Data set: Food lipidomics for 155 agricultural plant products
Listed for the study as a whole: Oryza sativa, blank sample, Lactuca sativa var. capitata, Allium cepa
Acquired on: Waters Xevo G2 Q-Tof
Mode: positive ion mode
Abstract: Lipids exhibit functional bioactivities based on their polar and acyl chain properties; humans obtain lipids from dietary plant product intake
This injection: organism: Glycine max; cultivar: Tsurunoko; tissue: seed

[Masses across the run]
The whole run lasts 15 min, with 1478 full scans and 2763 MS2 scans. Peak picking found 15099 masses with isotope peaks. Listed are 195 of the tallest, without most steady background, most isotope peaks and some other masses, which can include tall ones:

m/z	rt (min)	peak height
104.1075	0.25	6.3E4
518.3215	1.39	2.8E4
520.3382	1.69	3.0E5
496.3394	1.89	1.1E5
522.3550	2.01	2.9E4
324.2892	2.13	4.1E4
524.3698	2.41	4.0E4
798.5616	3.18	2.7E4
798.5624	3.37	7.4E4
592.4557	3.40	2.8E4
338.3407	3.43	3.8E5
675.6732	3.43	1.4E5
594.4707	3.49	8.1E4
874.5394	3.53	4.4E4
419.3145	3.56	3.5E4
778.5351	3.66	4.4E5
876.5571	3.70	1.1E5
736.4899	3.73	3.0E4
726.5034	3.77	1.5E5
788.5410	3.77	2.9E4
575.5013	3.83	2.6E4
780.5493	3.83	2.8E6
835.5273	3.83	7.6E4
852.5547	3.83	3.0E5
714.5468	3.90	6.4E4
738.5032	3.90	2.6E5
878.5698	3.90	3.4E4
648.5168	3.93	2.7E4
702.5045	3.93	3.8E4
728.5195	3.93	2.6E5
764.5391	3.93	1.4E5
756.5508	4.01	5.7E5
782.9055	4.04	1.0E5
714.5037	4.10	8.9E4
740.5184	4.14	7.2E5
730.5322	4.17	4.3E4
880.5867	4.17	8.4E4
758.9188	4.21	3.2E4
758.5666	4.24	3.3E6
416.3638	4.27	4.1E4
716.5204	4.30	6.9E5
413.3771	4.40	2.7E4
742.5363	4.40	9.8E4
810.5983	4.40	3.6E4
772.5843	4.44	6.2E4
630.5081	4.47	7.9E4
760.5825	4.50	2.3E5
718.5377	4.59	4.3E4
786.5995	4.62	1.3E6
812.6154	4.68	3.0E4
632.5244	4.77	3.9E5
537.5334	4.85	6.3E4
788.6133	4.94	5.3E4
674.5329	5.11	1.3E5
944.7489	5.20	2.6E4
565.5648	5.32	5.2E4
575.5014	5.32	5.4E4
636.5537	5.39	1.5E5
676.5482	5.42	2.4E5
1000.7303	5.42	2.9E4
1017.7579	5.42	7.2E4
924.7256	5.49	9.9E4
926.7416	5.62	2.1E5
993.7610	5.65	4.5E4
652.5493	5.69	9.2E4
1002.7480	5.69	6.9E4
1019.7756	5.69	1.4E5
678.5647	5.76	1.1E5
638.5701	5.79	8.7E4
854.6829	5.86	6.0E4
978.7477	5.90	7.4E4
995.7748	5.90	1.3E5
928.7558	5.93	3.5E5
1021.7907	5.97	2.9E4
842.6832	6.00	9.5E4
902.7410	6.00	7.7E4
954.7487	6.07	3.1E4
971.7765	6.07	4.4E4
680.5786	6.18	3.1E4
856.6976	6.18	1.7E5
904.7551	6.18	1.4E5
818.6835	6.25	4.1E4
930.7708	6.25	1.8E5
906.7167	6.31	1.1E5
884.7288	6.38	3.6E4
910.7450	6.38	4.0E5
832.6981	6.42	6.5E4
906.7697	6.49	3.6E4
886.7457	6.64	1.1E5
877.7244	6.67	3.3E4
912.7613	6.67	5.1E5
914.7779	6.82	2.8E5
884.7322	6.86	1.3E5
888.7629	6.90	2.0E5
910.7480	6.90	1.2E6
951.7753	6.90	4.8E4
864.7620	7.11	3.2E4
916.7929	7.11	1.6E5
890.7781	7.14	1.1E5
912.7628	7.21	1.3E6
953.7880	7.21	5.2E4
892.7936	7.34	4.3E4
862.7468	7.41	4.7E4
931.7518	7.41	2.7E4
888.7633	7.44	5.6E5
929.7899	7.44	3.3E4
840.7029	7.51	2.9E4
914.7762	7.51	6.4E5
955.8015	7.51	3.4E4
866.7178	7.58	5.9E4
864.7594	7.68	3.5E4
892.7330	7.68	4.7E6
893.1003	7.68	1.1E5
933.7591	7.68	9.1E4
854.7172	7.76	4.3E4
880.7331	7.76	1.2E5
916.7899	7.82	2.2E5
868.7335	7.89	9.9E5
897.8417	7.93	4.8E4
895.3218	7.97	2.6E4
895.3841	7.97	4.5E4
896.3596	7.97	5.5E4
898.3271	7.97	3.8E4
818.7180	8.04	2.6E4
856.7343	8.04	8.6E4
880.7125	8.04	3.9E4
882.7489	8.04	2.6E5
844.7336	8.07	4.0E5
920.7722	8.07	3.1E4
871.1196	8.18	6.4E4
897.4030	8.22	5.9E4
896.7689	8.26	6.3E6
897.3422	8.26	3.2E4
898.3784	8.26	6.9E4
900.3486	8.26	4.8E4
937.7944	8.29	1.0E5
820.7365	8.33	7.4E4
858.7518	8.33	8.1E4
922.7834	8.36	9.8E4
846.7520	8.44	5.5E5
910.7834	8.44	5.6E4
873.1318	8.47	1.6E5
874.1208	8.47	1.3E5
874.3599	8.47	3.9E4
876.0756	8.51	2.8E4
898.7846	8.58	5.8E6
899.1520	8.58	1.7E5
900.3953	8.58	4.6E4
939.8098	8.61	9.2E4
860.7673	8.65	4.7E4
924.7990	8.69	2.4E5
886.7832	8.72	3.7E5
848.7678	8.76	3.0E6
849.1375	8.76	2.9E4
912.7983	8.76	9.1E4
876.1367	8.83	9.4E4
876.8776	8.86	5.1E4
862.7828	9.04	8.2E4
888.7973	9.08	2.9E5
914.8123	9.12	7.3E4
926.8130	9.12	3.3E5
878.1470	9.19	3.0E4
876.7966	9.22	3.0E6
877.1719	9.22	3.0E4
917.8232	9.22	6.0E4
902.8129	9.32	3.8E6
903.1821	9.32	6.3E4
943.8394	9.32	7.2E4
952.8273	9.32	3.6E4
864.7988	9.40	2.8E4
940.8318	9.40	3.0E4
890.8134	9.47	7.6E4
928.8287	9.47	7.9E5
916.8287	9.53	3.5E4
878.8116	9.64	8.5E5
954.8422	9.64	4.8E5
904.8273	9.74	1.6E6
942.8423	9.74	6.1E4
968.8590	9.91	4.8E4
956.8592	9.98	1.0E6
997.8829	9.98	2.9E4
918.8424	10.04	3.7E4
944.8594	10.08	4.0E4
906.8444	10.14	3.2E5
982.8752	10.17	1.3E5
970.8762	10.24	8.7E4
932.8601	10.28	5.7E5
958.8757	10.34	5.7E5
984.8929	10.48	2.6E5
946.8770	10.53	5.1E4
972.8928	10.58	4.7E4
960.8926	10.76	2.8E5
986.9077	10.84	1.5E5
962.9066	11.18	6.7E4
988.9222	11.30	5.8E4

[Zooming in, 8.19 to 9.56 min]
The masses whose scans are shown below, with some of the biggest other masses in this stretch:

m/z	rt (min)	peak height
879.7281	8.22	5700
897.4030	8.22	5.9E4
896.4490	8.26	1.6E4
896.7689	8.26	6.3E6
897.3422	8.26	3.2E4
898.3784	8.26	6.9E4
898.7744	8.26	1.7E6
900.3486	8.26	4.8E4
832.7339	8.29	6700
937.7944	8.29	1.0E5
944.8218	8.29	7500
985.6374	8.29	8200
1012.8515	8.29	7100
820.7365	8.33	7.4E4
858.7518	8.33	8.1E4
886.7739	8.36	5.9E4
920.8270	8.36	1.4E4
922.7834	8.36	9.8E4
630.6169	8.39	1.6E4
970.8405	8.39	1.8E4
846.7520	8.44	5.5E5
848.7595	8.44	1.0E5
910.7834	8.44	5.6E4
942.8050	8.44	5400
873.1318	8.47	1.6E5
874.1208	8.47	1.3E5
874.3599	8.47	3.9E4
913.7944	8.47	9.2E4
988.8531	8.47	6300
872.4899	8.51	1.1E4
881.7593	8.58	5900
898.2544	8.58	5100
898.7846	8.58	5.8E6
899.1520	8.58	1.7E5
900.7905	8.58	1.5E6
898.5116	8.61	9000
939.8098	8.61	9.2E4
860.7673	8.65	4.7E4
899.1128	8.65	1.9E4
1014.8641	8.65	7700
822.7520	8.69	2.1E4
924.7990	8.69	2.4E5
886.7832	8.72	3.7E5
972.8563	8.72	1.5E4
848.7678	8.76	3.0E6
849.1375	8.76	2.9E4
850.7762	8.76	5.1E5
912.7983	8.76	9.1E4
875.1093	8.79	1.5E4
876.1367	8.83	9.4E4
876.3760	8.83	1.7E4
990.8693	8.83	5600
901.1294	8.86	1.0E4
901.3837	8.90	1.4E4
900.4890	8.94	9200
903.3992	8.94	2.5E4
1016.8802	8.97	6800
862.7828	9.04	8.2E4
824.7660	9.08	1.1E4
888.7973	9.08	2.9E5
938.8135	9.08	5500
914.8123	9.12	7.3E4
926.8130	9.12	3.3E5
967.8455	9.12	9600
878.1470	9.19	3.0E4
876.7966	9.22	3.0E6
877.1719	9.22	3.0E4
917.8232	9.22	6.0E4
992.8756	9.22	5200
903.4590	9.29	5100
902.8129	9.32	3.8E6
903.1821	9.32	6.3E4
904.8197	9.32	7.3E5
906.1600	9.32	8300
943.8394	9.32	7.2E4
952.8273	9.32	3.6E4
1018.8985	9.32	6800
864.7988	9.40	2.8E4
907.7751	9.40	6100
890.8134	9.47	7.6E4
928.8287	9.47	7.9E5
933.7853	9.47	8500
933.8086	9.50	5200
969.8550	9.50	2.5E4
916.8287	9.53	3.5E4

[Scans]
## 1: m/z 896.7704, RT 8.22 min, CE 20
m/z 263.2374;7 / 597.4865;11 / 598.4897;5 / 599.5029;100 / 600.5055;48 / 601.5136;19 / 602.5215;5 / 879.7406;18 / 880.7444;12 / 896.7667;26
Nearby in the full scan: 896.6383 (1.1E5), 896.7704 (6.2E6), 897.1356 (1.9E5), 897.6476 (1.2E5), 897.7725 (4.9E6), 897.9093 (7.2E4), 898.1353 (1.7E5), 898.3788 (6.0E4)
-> triacylglycerol; TG 54:6; C57H98O6; [M+NH4]+. Only the total of carbons and double bonds is known.

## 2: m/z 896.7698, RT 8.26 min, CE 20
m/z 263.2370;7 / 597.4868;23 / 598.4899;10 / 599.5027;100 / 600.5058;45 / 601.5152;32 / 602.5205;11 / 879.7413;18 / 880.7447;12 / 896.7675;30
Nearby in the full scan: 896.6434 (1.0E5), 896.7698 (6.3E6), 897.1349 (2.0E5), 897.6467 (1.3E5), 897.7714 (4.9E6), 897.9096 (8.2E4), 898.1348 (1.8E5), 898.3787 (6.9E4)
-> Fragment formulas: 880.7447 C56H98NO6+, 879.7413 C57H99O6+, 601.5152 C39H69O4+, 599.5027 C39H67O4+, 597.4868 C39H65O4+, 263.2370 C18H31O+. [M+NH4]+ of TG 54:6, C57H98O6 (rule-based lipid annotation).

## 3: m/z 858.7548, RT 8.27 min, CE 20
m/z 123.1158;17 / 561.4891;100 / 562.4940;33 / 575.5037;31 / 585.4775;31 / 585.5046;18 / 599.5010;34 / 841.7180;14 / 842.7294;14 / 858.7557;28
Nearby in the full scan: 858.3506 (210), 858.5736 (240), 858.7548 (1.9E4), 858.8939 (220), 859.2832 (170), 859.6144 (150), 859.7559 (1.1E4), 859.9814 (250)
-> Fragments: 599.5010 C39H67O4+, 585.5046 C35H69O6+, 575.5037 C37H67O4+, 561.4891 C36H65O4+. The ion is C54H100NO6+.

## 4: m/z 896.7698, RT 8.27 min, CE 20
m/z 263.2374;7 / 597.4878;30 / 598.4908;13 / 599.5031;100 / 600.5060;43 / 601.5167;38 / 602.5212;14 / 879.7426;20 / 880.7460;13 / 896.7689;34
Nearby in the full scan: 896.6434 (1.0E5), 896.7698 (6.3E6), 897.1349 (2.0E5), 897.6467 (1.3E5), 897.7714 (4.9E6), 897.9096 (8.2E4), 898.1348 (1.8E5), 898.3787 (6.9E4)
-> Fragment formulas: 879.7426 C57H99O6+, 601.5167 C39H69O4+, 599.5031 C39H67O4+, 597.4878 C39H65O4+, 263.2374 C18H31O+. triacylglycerol; TG 54:6; C57H98O6; [M+NH4]+. Only the total of carbons and double bonds is known.

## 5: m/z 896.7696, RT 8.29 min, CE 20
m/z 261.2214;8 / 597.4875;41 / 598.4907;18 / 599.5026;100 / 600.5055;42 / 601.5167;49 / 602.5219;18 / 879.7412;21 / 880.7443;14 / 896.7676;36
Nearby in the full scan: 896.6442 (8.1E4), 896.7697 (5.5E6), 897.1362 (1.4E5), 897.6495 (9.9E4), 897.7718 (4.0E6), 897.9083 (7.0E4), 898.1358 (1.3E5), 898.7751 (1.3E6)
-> Fragment formulas: 879.7412 C57H99O6+, 601.5167 C39H69O4+, 599.5026 C39H67O4+, 597.4875 C39H65O4+. [M+NH4]+ of TG 54:6, C57H98O6 (rule-based lipid annotation). Only the total of carbons and double bonds is known.

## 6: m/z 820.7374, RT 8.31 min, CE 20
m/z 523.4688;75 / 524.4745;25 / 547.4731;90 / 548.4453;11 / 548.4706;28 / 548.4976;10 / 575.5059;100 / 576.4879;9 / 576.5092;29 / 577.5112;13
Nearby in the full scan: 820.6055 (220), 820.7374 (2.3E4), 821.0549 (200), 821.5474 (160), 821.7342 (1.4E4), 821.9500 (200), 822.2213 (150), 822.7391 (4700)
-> The ion is C51H98NO6+.

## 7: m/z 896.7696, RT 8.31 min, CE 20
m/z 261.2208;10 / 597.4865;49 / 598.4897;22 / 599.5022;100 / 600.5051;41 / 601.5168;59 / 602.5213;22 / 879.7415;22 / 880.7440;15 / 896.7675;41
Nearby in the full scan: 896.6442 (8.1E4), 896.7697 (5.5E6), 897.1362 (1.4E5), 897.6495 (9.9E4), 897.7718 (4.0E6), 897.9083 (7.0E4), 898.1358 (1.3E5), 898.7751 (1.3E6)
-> Fragment formulas: 880.7440 C56H98NO6+, 879.7415 C57H99O6+, 601.5168 C39H69O4+, 599.5022 C39H67O4+, 597.4865 C39H65O4+, 261.2208 C18H29O+. Lipid: TG 54:6 (C57H98O6, [M+NH4]+).

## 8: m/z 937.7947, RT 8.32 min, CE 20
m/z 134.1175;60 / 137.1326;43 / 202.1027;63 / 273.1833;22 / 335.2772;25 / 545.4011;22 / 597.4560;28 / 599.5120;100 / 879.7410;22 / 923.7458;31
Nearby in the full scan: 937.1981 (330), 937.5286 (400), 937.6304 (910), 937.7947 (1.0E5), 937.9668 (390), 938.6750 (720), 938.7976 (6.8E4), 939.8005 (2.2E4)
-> The ion is C59H105N2O6+. Another ion of the same compound would help confirm this.

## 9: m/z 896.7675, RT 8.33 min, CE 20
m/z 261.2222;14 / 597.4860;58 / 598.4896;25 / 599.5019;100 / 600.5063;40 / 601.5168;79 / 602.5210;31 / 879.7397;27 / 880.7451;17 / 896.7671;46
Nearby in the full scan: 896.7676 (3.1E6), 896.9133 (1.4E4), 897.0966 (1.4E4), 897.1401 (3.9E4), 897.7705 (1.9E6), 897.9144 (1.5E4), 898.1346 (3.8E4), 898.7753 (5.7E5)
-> Assigned ions: 880.7451 C56H98NO6+, 879.7397 C57H99O6+, 601.5168 C39H69O4+, 599.5019 C39H67O4+, 597.4860 C39H65O4+, 261.2222 C18H29O+. [M+NH4]+ of TG 54:6, C57H98O6 (rule-based lipid annotation).

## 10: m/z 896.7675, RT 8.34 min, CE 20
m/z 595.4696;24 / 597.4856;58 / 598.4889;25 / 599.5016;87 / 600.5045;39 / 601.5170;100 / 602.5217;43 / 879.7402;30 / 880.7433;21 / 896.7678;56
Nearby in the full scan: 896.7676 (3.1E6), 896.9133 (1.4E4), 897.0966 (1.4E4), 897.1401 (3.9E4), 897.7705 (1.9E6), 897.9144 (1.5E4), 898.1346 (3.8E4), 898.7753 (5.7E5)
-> Fragment formulas: 879.7402 C57H99O6+, 601.5170 C39H69O4+, 599.5016 C39H67O4+, 597.4856 C39H65O4+. The ion is C57H102NO6+.

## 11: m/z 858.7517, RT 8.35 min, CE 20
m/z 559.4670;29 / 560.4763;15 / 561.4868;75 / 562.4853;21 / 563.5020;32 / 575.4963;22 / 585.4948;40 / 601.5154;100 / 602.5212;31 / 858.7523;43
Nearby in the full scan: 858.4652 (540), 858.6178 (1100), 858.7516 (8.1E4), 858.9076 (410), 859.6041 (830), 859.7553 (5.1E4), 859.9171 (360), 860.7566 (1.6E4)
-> Fragments: 601.5154 C39H69O4+, 561.4868 C36H65O4+. The ion is C54H100NO6+.

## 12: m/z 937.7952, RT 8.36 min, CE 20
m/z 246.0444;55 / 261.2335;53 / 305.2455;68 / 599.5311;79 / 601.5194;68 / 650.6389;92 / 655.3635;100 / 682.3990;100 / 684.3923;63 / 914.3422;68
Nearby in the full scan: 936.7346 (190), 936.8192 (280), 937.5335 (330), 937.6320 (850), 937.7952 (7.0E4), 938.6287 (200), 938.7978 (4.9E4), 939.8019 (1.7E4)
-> The ion is C59H105N2O6+. Another ion of the same compound would help confirm this.

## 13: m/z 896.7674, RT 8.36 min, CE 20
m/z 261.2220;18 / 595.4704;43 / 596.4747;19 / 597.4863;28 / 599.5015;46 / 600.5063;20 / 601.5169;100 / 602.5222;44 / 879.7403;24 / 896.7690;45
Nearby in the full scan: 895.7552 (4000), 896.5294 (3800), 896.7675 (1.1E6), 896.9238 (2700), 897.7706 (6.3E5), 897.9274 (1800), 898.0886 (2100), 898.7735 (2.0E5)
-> Fragment formulas: 601.5169 C39H69O4+, 599.5015 C39H67O4+, 595.4704 C39H63O4+. triacylglycerol; TG 54:6; C57H98O6; [M+NH4]+. Sum composition; the individual chains are not resolved.

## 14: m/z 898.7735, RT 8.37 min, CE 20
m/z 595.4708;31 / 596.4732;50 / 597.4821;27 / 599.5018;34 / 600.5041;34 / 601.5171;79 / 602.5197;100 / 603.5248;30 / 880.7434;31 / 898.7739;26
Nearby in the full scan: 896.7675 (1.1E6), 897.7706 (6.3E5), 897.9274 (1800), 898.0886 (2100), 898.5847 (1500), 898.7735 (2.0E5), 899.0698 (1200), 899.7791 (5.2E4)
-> The ion is C57H102NO6+. What was isolated is the M+2 isotope of that ion.

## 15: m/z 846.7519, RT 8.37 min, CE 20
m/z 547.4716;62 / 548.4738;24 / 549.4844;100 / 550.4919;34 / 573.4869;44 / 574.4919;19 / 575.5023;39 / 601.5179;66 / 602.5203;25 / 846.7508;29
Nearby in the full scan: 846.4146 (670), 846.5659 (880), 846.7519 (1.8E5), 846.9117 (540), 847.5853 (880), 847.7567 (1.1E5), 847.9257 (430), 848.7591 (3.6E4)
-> Assigned ions: 601.5179 C39H69O4+, 549.4844 C35H65O4+. Level 3: TG 50:3 | C53H96O6 | [M+NH4]+. Sum composition; the individual chains are not resolved.

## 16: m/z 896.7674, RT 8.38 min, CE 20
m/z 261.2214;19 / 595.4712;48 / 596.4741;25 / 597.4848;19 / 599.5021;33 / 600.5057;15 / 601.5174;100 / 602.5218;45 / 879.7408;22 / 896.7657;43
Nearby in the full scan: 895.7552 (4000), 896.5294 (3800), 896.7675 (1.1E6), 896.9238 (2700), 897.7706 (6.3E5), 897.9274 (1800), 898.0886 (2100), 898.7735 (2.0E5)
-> Assigned product ions: 879.7408 C57H99O6+, 601.5174 C39H69O4+, 599.5021 C39H67O4+, 595.4712 C39H63O4+. triacylglycerol; TG 54:6; C57H98O6; [M+NH4]+. Only the total of carbons and double bonds is known.

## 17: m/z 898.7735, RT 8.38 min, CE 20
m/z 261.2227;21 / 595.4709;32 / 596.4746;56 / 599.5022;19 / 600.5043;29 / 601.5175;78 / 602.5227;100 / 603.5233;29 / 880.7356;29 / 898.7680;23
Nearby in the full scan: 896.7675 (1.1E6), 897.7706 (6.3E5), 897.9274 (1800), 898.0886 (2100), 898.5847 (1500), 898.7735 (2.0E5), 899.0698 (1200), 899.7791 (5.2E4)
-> The ion is C57H102NO6+. Class: Glycerolipids. What was isolated is the M+2 isotope of that ion.

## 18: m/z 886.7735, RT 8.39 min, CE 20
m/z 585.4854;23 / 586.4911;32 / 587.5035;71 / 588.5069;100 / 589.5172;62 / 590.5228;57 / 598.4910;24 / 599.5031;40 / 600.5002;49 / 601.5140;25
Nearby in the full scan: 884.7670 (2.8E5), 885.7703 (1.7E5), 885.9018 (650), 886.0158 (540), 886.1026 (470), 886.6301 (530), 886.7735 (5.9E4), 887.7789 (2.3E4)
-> The ion is C56H102NO6+. What was isolated is the M+2 isotope of that ion.

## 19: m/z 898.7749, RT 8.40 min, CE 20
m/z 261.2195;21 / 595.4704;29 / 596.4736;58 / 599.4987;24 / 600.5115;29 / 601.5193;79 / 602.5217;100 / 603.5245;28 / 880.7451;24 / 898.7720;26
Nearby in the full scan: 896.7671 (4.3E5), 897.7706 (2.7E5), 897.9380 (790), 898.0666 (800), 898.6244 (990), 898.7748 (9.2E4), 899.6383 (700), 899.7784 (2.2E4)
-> The ion is C57H102NO6+. What was isolated is the M+2 isotope of that ion.

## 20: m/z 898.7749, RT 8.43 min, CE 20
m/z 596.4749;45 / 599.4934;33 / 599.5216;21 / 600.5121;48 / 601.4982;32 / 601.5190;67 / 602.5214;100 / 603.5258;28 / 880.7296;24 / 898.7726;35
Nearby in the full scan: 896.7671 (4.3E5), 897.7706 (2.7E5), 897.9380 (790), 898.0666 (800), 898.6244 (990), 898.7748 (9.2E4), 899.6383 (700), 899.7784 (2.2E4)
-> The ion is C57H104NO6+. This scan alone may not settle the call.

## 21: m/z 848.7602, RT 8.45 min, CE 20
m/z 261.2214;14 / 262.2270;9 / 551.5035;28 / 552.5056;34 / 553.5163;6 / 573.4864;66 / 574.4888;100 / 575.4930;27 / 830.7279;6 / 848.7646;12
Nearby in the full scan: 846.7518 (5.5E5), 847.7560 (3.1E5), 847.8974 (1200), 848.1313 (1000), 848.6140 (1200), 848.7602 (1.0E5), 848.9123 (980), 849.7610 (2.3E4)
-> The ion is C53H100NO6+. What was isolated is the M+2 isotope of that ion.

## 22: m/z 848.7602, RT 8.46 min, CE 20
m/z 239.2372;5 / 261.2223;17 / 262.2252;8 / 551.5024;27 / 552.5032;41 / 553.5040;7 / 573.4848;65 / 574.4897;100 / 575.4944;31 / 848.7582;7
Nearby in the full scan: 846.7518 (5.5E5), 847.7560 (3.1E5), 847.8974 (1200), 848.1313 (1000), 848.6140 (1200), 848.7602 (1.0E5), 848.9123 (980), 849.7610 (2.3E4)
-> The ion is C53H100NO6+. What was isolated is the M+2 isotope of that ion.

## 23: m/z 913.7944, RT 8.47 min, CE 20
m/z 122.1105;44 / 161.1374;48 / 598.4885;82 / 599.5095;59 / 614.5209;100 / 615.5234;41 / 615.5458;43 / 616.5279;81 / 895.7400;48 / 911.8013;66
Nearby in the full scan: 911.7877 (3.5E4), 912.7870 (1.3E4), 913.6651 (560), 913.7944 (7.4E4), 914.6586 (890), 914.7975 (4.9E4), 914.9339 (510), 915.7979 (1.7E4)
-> Ion formula probably C57H105N2O6+. Another ion of the same compound would help confirm this.

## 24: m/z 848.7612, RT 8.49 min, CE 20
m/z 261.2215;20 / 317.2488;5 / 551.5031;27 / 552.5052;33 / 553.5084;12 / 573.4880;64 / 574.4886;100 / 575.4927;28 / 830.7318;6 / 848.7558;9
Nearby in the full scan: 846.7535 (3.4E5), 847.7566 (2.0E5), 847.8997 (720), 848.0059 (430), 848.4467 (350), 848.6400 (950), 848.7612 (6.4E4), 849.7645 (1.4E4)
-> Ion formula probably C53H100NO6+. What was isolated is the M+2 isotope of that ion.

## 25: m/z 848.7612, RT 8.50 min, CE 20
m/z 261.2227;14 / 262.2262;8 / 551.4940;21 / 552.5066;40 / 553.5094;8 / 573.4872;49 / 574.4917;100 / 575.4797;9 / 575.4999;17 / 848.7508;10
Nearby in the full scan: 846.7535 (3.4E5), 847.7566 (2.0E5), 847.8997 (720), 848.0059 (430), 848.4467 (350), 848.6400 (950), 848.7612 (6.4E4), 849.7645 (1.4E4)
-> Ion formula probably C53H100NO6+. What was isolated is the M+2 isotope of that ion.

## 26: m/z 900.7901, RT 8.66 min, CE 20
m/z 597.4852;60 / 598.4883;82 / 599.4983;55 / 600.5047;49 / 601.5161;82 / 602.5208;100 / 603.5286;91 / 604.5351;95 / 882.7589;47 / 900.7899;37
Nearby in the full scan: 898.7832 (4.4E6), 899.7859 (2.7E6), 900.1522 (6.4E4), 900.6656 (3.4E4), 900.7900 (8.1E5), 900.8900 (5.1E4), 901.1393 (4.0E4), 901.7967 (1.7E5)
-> The ion is C57H104NO6+. What was isolated is the M+2 isotope of that ion.

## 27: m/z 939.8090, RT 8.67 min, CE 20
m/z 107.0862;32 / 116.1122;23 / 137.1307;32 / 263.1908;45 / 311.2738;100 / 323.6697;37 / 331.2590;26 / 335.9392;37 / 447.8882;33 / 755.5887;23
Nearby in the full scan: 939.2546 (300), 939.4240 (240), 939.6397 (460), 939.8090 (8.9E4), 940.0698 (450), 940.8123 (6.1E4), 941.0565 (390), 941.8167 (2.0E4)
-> The ion is C59H107N2O6+. Another ion of the same compound would help confirm this.

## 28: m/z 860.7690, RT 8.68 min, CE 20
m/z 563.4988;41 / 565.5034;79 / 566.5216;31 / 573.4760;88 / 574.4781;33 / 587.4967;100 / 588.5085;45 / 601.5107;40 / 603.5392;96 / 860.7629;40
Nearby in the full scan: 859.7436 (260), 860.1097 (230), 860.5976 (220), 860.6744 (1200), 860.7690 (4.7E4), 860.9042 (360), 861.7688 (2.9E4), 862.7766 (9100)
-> The ion is C54H102NO6+.

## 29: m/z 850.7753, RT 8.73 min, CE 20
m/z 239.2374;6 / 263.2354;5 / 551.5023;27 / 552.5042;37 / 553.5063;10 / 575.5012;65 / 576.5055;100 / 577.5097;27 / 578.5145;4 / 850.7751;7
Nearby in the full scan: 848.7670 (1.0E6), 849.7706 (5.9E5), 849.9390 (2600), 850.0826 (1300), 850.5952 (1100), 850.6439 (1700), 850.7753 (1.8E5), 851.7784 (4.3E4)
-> The ion is C53H102NO6+. What was isolated is the M+2 isotope of that ion.

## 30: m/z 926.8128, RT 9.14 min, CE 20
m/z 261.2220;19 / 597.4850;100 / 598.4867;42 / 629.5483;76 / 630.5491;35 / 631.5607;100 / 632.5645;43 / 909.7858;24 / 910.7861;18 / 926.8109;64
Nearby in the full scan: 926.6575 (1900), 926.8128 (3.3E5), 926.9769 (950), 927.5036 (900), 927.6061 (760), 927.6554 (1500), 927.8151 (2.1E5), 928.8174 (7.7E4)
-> Mass differences fit NH3 to 909.7858. Fragment formulas: 629.5483 C41H73O4+, 597.4850 C39H65O4+. The ion is C59H108NO6+.

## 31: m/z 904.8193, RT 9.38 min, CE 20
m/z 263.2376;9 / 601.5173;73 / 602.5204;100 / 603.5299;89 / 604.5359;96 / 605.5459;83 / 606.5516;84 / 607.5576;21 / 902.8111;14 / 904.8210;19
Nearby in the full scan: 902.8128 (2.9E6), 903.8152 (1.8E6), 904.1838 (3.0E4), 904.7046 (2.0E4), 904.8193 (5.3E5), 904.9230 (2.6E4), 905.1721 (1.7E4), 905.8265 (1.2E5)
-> The ion is C57H108NO6+. What was isolated is the M+2 isotope of that ion.

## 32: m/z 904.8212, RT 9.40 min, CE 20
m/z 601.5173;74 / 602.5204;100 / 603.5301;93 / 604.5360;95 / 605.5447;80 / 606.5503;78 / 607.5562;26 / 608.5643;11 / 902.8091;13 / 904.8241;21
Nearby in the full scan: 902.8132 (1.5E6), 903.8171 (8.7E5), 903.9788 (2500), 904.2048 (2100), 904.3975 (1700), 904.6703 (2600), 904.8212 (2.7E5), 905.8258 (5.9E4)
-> The ion is C57H108NO6+. What was isolated is the M+2 isotope of that ion.

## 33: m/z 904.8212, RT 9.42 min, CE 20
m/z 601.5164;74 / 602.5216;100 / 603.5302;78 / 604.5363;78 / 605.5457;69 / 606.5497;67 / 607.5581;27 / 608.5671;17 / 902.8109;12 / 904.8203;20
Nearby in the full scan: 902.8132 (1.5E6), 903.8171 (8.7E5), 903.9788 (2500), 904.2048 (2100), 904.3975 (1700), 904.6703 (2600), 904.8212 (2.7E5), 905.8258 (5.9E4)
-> The ion is C57H108NO6+. What was isolated is the M+2 isotope of that ion.

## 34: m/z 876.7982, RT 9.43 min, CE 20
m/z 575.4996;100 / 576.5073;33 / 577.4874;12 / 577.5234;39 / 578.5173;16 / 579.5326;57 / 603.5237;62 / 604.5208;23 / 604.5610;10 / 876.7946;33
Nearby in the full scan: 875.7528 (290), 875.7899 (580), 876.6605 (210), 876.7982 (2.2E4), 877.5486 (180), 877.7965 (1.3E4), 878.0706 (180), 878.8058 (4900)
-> The ion is C55H106NO6+. Class: Glycerolipids. This scan alone may not settle the call.

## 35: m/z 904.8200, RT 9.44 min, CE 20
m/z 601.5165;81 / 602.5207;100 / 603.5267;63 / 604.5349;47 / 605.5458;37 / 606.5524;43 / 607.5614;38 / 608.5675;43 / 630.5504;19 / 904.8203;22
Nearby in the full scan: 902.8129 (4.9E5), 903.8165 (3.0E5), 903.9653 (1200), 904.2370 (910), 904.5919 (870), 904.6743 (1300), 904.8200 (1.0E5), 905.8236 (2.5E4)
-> The ion is C57H108NO6+. What was isolated is the M+2 isotope of that ion.

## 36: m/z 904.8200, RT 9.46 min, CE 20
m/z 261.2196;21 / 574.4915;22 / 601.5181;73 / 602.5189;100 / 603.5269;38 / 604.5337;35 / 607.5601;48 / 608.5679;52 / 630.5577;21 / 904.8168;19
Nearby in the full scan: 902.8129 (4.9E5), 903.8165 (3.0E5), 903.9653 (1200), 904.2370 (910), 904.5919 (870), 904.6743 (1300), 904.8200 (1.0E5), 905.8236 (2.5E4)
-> The ion is C57H108NO6+. What was isolated is the M+2 isotope of that ion.

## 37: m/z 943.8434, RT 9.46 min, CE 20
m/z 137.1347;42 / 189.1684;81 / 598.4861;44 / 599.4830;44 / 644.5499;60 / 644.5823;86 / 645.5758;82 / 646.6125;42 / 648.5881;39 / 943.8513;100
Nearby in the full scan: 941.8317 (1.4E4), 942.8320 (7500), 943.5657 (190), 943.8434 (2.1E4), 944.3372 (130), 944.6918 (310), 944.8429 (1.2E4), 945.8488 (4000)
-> The ion is C59H111N2O6+. Another ion of the same compound would help confirm this.

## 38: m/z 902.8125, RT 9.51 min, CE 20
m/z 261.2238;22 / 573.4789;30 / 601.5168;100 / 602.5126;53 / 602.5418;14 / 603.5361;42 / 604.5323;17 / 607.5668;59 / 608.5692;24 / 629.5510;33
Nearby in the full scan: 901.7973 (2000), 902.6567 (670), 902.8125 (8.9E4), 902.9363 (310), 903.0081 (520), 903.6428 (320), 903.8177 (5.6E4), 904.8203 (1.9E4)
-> Fragments: 607.5668 C39H75O4+, 601.5168 C39H69O4+. The ion is C57H108NO6+. Class: Glycerolipids.

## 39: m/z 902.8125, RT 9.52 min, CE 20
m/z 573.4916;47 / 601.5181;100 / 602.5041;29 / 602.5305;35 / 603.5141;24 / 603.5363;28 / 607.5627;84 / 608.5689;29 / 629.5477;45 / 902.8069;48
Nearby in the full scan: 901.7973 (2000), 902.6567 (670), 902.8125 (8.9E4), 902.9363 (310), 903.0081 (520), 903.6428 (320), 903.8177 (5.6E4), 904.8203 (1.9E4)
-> Assigned ions: 607.5627 C39H75O4+, 601.5181 C39H69O4+, 573.4916 C37H65O4+. [M+NH4]+ of TG 54:3, C57H104O6 (rule-based lipid annotation). Sum composition; the individual chains are not resolved.

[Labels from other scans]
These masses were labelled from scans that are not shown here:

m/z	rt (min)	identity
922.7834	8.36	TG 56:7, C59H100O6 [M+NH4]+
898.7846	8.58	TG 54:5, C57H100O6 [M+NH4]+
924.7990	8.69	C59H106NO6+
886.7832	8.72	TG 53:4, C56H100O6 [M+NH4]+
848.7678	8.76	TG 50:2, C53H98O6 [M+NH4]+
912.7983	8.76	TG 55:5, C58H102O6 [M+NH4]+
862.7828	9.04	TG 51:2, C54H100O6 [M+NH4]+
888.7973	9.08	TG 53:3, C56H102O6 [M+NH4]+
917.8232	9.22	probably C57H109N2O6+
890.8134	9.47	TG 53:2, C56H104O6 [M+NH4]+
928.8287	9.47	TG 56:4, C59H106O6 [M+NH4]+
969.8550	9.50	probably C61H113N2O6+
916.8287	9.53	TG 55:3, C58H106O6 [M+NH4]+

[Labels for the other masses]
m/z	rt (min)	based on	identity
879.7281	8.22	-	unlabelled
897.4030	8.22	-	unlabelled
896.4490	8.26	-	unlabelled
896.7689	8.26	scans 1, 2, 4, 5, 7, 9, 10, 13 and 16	TG 54:6, C57H98O6 [M+NH4]+
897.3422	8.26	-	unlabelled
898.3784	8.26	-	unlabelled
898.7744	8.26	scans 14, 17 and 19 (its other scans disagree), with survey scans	probably an isotope peak of 896.7689
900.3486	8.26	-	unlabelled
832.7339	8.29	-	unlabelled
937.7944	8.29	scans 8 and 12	probably C59H105N2O6+
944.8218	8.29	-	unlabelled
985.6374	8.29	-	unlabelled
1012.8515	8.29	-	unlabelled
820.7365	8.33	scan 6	C51H98NO6+
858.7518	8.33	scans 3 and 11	C54H100NO6+
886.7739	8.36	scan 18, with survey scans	probably an isotope peak of 884.7673
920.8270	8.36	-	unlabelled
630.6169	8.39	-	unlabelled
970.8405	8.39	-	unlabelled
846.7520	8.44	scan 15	TG 50:3, C53H96O6 [M+NH4]+
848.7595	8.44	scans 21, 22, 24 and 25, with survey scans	probably an isotope peak of 846.7520
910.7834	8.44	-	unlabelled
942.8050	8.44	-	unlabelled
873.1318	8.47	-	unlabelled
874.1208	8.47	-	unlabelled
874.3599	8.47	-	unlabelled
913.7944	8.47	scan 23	tentatively C57H105N2O6+
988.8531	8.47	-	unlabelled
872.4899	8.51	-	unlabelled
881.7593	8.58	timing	probably [M+H]+ of the molecule that gives 898.7846 (TG 54:5)
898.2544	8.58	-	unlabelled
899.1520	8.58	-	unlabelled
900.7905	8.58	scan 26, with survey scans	probably an isotope peak of 898.7846
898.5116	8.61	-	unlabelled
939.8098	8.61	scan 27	probably C59H107N2O6+
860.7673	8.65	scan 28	C54H102NO6+
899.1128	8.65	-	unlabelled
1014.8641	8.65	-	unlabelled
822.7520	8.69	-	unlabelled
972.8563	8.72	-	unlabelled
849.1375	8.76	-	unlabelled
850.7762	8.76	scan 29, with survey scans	probably an isotope peak of 848.7678
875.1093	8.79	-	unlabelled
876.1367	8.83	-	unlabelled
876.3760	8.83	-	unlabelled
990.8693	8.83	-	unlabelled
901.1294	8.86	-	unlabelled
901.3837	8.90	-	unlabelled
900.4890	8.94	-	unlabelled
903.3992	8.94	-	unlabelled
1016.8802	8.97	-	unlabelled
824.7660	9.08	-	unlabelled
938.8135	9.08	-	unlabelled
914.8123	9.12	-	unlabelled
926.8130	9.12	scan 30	C59H108NO6+
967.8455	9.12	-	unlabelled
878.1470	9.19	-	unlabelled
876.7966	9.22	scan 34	probably C55H106NO6+
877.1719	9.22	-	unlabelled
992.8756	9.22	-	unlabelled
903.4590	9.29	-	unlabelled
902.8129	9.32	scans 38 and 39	TG 54:3, C57H104O6 [M+NH4]+
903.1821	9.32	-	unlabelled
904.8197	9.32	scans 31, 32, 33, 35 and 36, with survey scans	probably an isotope peak of 902.8129
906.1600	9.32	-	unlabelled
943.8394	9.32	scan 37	probably C59H111N2O6+
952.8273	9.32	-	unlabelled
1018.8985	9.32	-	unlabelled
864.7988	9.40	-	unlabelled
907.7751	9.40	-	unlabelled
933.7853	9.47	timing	probably [M+Na]+ of the molecule that gives 928.8287 (TG 56:4)
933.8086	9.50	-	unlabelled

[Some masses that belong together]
- At 8.58 min, 2 masses probably come from one molecule, TG 54:5 (C57H100O6): 898.7846 [M+NH4]+ and 881.7593 [M+H]+.
- At 9.47 min, 2 masses probably come from one molecule, TG 56:4 (C59H106O6): 928.8287 [M+NH4]+ and 933.7853 [M+Na]+.